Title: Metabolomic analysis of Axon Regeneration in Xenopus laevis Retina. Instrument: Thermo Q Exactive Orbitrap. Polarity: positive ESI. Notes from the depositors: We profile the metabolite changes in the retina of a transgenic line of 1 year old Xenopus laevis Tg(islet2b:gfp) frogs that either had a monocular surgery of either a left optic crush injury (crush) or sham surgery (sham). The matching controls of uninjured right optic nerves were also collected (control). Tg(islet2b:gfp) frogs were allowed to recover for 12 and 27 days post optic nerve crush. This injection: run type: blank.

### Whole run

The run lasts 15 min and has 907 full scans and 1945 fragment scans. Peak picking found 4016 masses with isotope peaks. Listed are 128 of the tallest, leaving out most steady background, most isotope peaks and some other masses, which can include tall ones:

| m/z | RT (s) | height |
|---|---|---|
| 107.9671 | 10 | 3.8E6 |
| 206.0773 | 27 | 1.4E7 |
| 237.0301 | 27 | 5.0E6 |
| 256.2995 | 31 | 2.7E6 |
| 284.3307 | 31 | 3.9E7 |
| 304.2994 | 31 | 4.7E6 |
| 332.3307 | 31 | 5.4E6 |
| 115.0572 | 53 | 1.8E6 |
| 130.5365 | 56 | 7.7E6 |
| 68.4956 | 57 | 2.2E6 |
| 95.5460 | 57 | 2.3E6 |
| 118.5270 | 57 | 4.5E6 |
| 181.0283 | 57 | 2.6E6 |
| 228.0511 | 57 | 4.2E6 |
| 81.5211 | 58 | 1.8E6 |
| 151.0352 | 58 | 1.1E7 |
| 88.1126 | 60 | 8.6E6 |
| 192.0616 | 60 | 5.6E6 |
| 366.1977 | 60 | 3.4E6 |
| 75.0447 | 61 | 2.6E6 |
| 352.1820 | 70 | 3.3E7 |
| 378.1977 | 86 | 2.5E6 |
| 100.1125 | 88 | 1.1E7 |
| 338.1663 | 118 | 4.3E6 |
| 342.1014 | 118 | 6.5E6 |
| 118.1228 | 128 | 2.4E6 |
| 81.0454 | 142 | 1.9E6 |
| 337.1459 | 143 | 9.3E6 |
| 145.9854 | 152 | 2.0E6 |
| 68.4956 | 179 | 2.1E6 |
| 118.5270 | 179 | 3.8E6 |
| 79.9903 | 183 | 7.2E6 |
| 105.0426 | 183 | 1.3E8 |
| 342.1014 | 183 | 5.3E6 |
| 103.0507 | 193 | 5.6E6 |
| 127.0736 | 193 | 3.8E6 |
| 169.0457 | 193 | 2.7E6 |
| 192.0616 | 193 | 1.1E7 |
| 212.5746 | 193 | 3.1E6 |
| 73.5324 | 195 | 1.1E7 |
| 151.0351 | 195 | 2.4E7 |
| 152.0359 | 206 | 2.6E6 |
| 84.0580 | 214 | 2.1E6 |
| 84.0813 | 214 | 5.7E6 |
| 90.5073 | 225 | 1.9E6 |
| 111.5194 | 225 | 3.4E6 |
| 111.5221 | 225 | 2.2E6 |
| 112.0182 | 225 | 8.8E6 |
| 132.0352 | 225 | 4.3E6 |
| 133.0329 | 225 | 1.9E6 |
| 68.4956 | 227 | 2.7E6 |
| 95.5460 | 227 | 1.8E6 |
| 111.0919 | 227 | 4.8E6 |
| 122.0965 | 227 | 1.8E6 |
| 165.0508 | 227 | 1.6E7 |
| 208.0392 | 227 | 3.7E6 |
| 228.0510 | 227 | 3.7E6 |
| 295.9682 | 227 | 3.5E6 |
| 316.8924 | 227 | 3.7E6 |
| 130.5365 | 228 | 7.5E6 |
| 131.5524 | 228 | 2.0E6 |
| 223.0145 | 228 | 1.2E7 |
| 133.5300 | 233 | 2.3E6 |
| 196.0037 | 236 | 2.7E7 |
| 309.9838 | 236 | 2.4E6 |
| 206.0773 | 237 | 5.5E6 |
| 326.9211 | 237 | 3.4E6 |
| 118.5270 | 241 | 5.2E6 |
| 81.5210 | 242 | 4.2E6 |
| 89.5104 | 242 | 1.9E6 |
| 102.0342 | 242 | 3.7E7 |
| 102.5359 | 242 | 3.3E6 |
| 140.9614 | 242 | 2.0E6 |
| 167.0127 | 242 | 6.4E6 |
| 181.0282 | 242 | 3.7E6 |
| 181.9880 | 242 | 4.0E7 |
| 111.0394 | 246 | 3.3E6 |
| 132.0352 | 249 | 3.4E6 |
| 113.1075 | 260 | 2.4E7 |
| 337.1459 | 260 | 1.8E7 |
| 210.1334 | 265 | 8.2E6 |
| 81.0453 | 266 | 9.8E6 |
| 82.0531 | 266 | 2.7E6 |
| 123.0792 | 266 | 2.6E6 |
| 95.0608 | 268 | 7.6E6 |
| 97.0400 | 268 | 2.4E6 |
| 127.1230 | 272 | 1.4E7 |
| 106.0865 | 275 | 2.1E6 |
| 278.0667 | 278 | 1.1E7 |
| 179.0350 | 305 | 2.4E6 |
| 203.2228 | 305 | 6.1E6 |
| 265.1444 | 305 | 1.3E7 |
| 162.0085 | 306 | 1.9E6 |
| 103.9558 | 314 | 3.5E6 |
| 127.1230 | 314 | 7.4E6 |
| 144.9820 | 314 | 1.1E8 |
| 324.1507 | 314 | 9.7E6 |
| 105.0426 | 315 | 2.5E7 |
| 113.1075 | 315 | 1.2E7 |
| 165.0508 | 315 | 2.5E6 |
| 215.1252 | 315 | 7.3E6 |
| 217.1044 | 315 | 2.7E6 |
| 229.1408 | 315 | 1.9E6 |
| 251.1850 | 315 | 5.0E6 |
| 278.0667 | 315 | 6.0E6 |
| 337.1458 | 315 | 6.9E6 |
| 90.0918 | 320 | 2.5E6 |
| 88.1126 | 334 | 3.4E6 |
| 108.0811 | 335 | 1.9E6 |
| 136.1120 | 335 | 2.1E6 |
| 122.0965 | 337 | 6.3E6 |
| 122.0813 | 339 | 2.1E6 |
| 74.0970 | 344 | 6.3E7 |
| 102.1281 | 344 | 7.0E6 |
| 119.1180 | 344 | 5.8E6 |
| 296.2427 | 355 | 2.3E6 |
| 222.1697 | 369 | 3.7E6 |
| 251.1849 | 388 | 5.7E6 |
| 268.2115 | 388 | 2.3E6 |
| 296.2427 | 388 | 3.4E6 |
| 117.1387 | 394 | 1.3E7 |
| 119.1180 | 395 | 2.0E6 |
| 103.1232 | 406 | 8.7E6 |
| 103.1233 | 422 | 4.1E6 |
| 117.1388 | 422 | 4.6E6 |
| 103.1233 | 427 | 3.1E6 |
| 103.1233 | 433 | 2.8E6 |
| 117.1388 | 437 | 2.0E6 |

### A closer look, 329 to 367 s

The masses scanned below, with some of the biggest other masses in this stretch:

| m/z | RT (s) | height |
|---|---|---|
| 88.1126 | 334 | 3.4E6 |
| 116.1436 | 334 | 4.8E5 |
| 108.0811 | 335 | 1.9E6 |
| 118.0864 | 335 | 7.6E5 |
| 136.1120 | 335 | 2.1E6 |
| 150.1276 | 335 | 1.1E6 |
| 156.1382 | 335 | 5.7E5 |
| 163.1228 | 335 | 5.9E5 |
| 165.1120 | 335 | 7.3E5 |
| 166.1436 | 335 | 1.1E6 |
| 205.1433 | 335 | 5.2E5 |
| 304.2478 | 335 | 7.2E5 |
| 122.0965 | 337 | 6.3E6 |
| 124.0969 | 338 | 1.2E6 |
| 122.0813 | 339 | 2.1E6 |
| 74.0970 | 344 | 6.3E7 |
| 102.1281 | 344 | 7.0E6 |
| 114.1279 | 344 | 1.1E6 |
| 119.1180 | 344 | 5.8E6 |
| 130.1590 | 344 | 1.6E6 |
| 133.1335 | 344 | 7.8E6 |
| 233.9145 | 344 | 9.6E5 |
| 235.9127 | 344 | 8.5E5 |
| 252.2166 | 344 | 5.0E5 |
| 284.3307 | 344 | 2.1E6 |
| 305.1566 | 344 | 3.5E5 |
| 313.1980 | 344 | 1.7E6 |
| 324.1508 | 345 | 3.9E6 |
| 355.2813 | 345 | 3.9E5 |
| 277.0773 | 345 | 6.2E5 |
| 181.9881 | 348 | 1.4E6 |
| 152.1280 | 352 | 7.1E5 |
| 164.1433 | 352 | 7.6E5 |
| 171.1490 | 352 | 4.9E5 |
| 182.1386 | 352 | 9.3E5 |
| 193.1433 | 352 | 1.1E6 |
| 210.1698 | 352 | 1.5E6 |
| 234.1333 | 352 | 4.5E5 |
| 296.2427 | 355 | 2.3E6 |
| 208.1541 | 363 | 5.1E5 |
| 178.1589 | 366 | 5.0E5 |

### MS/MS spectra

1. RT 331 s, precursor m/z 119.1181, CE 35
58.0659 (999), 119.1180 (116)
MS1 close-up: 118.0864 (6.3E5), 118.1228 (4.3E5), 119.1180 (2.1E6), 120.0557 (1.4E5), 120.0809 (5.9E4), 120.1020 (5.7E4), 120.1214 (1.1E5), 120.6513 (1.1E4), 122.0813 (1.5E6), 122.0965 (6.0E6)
Ion formula probably C5H15N2O+.
Fragment ions: 119.1180: C5H15N2O+ precursor | 58.0659: C3H8N+

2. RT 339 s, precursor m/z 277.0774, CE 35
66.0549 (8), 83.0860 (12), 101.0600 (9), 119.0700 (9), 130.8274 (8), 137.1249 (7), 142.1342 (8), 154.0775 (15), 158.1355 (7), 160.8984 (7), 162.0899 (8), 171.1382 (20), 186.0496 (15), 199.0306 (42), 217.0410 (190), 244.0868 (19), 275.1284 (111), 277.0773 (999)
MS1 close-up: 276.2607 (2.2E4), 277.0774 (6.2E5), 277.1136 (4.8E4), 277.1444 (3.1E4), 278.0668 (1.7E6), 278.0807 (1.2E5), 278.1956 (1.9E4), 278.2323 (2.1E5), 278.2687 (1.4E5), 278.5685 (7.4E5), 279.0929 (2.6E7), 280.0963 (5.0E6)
Precursor loses C6H6 to 199.0306.

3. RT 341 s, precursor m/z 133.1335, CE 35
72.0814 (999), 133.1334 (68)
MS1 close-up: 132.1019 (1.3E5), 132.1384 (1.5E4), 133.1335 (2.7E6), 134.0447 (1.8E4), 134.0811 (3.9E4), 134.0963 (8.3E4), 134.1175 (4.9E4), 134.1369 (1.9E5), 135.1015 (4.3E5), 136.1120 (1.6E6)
Ion C6H17N2O+, likely [M+H]+ of C6H16N2O; structure open. A better scan would help confirm this.
Candidates for C6H16N2O [M+H]+, with the chance of each: 2-(dimethylamino)-N,N-dimethylethanamine oxide, CN(C)CC[N+](C)(C)[O-] (in silico) 0.05 | 2-[2-(dimethylamino)ethoxy]ethanamine, CN(C)CCOCCN 0.05 | something else 0.90
Fragment ions: 133.1334: C6H17N2O+ precursor | 72.0814: C4H10N+

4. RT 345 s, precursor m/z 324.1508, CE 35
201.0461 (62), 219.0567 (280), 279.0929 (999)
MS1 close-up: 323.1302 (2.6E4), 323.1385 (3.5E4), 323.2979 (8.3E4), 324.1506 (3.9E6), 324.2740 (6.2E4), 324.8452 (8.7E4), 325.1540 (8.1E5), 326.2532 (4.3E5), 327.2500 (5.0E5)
Ion formula probably C20H23NOP+.
Fragment ions: 279.0929: C18H16OP+ | 201.0461: C12H10OP+

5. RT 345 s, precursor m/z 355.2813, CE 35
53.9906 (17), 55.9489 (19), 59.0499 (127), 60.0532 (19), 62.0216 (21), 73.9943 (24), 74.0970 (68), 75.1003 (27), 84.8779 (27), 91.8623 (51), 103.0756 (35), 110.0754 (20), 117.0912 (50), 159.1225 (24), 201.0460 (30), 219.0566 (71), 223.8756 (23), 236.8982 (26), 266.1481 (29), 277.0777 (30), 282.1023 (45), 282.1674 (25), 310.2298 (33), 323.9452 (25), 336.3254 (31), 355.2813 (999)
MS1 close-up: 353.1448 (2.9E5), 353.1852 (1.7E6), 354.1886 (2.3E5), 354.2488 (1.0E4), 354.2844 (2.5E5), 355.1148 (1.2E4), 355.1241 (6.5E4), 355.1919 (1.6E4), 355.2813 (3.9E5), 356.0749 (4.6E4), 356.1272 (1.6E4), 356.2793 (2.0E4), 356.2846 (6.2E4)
Fragments with one fitting formula: 117.0912 C6H13O2+, 103.0756 C5H11O2+, 74.0970 C4H12N+.

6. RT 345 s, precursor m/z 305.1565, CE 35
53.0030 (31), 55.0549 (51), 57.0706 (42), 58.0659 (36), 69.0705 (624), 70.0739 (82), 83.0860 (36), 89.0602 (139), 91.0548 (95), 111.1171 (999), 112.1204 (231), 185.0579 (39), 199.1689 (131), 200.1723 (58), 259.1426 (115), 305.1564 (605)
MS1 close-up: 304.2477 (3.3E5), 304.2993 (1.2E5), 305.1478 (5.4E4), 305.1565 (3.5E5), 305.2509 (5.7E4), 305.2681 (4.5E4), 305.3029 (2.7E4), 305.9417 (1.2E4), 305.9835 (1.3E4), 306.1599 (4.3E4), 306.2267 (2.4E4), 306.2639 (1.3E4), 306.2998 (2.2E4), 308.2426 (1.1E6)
Fragments with one fitting formula: 111.1171 C8H15+, 91.0548 C7H7+, 89.0602 C4H9O2+.

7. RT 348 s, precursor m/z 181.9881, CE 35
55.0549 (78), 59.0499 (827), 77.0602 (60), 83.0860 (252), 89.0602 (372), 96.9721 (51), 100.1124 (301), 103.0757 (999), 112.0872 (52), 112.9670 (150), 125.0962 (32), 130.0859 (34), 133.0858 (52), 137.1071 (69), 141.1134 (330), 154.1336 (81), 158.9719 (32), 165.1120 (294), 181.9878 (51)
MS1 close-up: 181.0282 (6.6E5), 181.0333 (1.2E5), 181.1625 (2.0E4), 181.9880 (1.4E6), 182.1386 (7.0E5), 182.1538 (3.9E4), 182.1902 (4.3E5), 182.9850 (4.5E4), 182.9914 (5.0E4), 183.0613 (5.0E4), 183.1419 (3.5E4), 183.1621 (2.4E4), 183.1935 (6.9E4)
No annotation.

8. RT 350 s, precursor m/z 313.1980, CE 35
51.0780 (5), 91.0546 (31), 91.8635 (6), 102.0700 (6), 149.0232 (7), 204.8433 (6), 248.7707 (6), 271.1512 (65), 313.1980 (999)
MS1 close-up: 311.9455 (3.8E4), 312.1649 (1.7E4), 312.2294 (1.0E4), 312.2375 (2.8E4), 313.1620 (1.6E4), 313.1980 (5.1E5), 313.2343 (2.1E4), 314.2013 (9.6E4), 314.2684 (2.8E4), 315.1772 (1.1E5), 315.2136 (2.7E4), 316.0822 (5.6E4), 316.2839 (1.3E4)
Ion C15H30NaO5+, likely [M+Na]+ of C15H30O5; structure open.
Candidates for C15H30O5 [M+Na]+, with the chance of each: C=CCOCC(C)OCC(C)OCC(C)OCC(C)O 0.16 | C=CCOCCOCCOCCOCCOCCCC 0.04 | something else 0.80
Fragment ions: 313.1980: C15H30NaO5+ precursor | 271.1512: C12H24NaO5+ | 91.0546: C7H7+

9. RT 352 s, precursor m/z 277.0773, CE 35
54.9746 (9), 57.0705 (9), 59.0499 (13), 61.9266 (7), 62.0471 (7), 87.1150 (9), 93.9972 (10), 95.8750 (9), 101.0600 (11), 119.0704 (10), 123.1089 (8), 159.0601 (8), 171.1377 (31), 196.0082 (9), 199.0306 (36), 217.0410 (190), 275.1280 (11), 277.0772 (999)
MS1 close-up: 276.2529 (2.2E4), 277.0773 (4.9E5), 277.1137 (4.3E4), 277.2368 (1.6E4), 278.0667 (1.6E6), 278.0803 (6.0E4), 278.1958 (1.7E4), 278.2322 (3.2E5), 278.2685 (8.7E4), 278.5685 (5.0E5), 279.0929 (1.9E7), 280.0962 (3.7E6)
Precursor loses C6H6 to 199.0306.

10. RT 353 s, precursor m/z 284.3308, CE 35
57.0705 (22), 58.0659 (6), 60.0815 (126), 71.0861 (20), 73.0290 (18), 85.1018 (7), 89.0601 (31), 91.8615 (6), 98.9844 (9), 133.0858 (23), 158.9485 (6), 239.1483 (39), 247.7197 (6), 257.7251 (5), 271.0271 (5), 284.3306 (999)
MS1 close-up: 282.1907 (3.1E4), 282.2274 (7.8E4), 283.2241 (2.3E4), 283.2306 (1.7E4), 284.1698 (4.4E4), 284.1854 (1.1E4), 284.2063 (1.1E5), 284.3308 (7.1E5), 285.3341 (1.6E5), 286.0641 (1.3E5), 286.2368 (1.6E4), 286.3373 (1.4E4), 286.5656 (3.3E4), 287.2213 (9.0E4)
Tentatively cetrimonium, CCCCCCCCCCCCCCCC[N+](C)(C)C or a related isomer (C19H42N, [M]+). A better scan would help confirm this.
Fragment ions: 284.3306: C19H42N+ precursor | 85.1018: C6H13+ | 71.0861: C5H11+ | 60.0815: C3H10N+ | 58.0659: C3H8N+ | 57.0705: C4H9+

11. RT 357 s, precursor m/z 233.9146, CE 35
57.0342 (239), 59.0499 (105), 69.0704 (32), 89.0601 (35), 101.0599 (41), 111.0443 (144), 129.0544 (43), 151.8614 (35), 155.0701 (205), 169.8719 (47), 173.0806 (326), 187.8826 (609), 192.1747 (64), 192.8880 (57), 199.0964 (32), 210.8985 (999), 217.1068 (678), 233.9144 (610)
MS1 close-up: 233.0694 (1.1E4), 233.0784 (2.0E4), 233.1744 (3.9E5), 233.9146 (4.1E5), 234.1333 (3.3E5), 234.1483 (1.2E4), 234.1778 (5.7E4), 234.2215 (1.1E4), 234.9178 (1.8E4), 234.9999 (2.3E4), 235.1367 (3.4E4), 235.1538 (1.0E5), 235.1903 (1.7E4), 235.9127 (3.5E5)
Unassigned. The spectrum may be mixed.

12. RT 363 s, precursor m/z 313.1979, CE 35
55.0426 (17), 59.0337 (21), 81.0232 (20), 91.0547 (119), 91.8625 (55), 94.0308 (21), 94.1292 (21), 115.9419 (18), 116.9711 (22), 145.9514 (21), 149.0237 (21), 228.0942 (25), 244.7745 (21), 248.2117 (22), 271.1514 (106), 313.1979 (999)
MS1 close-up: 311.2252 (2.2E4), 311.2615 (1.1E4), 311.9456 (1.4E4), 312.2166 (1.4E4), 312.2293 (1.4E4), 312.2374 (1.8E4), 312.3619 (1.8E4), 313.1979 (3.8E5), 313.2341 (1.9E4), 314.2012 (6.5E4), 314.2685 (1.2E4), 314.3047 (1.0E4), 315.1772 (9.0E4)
Ion formula C15H30NaO5+; adduct and structure open. Another ion of the same compound would help confirm this.

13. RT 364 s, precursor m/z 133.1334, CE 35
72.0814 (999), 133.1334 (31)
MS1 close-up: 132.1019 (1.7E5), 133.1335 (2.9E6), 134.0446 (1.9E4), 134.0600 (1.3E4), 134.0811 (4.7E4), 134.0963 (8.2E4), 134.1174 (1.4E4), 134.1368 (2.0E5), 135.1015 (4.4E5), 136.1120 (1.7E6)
Ion C6H17N2O+, likely [M+H]+ of C6H16N2O; structure open.
Candidates for C6H16N2O [M+H]+, with the chance of each: 2-(dimethylamino)-N,N-dimethylethanamine oxide, CN(C)CC[N+](C)(C)[O-] (in silico) 0.06 | 2-[2-(dimethylamino)ethoxy]ethanamine, CN(C)CCOCCN 0.05 | something else 0.89
Fragment ions: 133.1334: C6H17N2O+ precursor | 72.0814: C4H10N+

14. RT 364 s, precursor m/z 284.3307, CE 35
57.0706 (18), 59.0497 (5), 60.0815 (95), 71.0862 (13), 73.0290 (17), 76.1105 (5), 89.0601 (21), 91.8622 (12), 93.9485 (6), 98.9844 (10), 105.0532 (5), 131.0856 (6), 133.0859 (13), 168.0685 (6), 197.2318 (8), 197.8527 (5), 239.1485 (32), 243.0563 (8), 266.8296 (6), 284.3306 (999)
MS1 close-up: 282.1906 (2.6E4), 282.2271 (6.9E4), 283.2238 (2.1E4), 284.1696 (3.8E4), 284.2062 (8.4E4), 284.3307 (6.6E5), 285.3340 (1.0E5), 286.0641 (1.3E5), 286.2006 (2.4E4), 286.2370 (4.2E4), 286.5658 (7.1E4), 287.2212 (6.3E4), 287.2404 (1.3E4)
Ion formula probably C19H42N+. A better scan would help confirm this.
Candidates for C19H42N [M]+, with the chance of each: cetrimonium, CCCCCCCCCCCCCCCC[N+](C)(C)C 0.35 | something else 0.65
Fragment ions: 284.3306: C19H42N+ precursor | 71.0862: C5H11+ | 60.0815: C3H10N+ | 57.0706: C4H9+

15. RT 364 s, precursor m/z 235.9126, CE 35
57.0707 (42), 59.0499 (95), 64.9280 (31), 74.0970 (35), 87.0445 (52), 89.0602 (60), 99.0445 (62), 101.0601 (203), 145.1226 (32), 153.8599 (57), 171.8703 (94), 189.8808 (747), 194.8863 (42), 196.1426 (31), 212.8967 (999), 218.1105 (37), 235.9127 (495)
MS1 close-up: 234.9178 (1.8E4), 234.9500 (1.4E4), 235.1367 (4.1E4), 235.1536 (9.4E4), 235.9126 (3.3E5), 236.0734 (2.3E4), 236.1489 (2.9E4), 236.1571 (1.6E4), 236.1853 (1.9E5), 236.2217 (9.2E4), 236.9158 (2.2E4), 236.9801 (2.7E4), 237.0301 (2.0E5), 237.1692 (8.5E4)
Likely inorganic or metal-containing ion. The spectrum may be mixed.

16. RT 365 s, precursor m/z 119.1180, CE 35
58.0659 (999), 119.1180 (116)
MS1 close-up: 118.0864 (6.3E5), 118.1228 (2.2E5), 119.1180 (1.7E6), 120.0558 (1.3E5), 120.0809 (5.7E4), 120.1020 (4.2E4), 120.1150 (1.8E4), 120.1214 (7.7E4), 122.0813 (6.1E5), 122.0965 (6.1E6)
Ion formula probably C5H15N2O+. A better scan would help confirm this.
Fragment ions: 119.1180: C5H15N2O+ precursor | 58.0659: C3H8N+

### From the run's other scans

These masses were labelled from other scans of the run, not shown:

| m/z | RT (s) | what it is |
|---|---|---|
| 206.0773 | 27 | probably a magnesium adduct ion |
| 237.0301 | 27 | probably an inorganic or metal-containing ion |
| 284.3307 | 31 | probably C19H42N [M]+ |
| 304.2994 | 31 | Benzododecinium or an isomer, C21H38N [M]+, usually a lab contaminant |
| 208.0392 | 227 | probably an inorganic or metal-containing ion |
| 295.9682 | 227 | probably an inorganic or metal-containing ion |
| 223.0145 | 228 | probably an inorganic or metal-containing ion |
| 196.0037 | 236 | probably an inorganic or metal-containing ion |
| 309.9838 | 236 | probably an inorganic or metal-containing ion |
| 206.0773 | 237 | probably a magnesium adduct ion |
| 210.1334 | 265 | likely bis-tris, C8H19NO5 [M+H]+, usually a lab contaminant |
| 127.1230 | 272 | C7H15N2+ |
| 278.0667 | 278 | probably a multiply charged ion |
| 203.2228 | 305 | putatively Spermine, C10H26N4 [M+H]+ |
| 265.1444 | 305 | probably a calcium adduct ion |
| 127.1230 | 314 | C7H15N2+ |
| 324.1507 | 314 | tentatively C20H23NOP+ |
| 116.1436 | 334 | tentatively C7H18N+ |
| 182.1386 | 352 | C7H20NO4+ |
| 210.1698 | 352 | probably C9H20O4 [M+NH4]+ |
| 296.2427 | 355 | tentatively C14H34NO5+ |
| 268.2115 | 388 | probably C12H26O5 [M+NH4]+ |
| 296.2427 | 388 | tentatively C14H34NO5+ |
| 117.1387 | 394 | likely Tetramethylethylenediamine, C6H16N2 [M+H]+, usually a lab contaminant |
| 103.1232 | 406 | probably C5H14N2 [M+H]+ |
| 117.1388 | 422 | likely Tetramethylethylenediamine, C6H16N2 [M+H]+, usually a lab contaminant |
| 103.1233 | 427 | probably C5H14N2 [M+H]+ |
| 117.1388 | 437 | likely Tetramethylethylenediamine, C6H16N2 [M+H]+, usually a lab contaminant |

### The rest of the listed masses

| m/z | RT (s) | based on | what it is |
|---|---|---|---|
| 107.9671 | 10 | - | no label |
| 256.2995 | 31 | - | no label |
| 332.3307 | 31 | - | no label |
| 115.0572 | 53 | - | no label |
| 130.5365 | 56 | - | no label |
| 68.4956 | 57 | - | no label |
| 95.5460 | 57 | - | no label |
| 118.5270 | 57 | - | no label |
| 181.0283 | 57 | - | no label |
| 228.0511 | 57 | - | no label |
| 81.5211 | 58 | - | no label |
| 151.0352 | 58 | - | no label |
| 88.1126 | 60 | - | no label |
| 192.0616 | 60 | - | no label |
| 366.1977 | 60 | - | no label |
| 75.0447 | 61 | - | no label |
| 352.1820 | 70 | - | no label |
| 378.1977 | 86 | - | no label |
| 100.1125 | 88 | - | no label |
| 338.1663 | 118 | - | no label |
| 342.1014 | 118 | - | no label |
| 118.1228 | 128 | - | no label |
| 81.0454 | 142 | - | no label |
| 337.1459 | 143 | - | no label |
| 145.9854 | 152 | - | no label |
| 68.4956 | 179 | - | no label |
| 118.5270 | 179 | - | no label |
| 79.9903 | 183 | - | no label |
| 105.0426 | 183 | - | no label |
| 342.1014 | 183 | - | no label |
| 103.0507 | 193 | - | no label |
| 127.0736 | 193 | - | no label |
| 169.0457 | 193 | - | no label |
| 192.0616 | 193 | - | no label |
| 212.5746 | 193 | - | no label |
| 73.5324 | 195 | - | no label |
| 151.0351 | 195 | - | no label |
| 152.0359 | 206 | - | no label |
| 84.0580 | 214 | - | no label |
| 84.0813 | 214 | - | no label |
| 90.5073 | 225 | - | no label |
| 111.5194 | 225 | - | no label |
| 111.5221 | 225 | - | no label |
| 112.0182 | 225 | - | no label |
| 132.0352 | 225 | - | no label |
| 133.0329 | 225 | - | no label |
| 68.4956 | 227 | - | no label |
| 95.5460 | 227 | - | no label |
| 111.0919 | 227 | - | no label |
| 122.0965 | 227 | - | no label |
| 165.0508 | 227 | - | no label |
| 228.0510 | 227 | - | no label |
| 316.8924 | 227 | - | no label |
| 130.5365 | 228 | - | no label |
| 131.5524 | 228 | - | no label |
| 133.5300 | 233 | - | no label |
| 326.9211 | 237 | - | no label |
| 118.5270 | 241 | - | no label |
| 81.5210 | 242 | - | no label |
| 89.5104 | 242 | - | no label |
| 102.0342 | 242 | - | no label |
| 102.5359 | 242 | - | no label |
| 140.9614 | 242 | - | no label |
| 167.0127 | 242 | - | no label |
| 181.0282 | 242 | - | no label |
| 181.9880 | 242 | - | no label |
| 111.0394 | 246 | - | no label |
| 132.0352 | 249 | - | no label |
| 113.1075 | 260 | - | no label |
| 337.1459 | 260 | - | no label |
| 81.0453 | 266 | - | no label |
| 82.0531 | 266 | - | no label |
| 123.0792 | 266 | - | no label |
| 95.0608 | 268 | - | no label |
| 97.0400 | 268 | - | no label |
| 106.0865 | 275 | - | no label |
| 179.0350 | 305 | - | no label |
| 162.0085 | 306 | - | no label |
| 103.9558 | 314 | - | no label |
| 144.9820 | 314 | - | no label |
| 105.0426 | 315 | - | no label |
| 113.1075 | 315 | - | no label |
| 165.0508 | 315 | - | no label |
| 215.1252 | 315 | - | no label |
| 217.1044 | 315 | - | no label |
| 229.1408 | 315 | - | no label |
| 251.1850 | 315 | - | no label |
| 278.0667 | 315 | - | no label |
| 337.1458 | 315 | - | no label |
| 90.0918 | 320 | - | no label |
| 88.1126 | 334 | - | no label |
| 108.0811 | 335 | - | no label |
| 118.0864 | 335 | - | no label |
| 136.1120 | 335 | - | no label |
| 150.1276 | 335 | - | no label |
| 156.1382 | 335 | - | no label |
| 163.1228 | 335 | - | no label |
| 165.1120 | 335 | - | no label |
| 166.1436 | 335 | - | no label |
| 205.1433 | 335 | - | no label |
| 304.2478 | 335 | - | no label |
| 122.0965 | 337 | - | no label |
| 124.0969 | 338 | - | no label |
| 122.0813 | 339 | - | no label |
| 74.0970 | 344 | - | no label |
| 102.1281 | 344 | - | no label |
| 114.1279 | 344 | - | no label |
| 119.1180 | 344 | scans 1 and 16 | tentatively C5H15N2O+ |
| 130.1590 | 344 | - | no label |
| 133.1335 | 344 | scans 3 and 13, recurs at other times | probably C6H16N2O [M+H]+ (perhaps background, or a peak's tail) |
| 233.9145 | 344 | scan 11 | no label |
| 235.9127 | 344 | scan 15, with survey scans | probably an isotope peak of 233.9145 |
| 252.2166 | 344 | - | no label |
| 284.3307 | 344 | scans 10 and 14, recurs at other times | tentatively cetrimonium or an isomer, C19H42N [M]+, usually a lab contaminant (perhaps background, or a peak's tail) |
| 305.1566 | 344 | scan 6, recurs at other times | no label (perhaps background, or a peak's tail) |
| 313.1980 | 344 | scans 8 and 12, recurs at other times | probably C15H30O5 [M+Na]+ (perhaps background, or a peak's tail) |
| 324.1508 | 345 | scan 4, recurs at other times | tentatively C20H23NOP+ (perhaps background, or a peak's tail) |
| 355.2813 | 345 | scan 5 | no label |
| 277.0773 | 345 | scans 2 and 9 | no label |
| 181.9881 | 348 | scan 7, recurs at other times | no label (perhaps background, or a peak's tail) |
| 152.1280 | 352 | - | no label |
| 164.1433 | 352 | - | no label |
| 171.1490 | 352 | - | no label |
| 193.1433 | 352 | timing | probably [M+H]+ of the molecule that gives 210.1698 (C9H20O4) |
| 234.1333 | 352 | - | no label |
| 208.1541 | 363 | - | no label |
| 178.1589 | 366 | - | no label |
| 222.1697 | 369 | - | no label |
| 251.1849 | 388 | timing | probably [M+H]+ of the molecule that gives 268.2115 (C12H26O5) |
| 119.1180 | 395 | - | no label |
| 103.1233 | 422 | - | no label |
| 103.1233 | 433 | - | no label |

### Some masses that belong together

- At 352 s, 2 masses probably come from one molecule, C9H20O4: 210.1698 [M+NH4]+ and 193.1433 [M+H]+.
- At 388 s, 2 masses probably come from one molecule, C12H26O5: 268.2115 [M+NH4]+ and 251.1849 [M+H]+.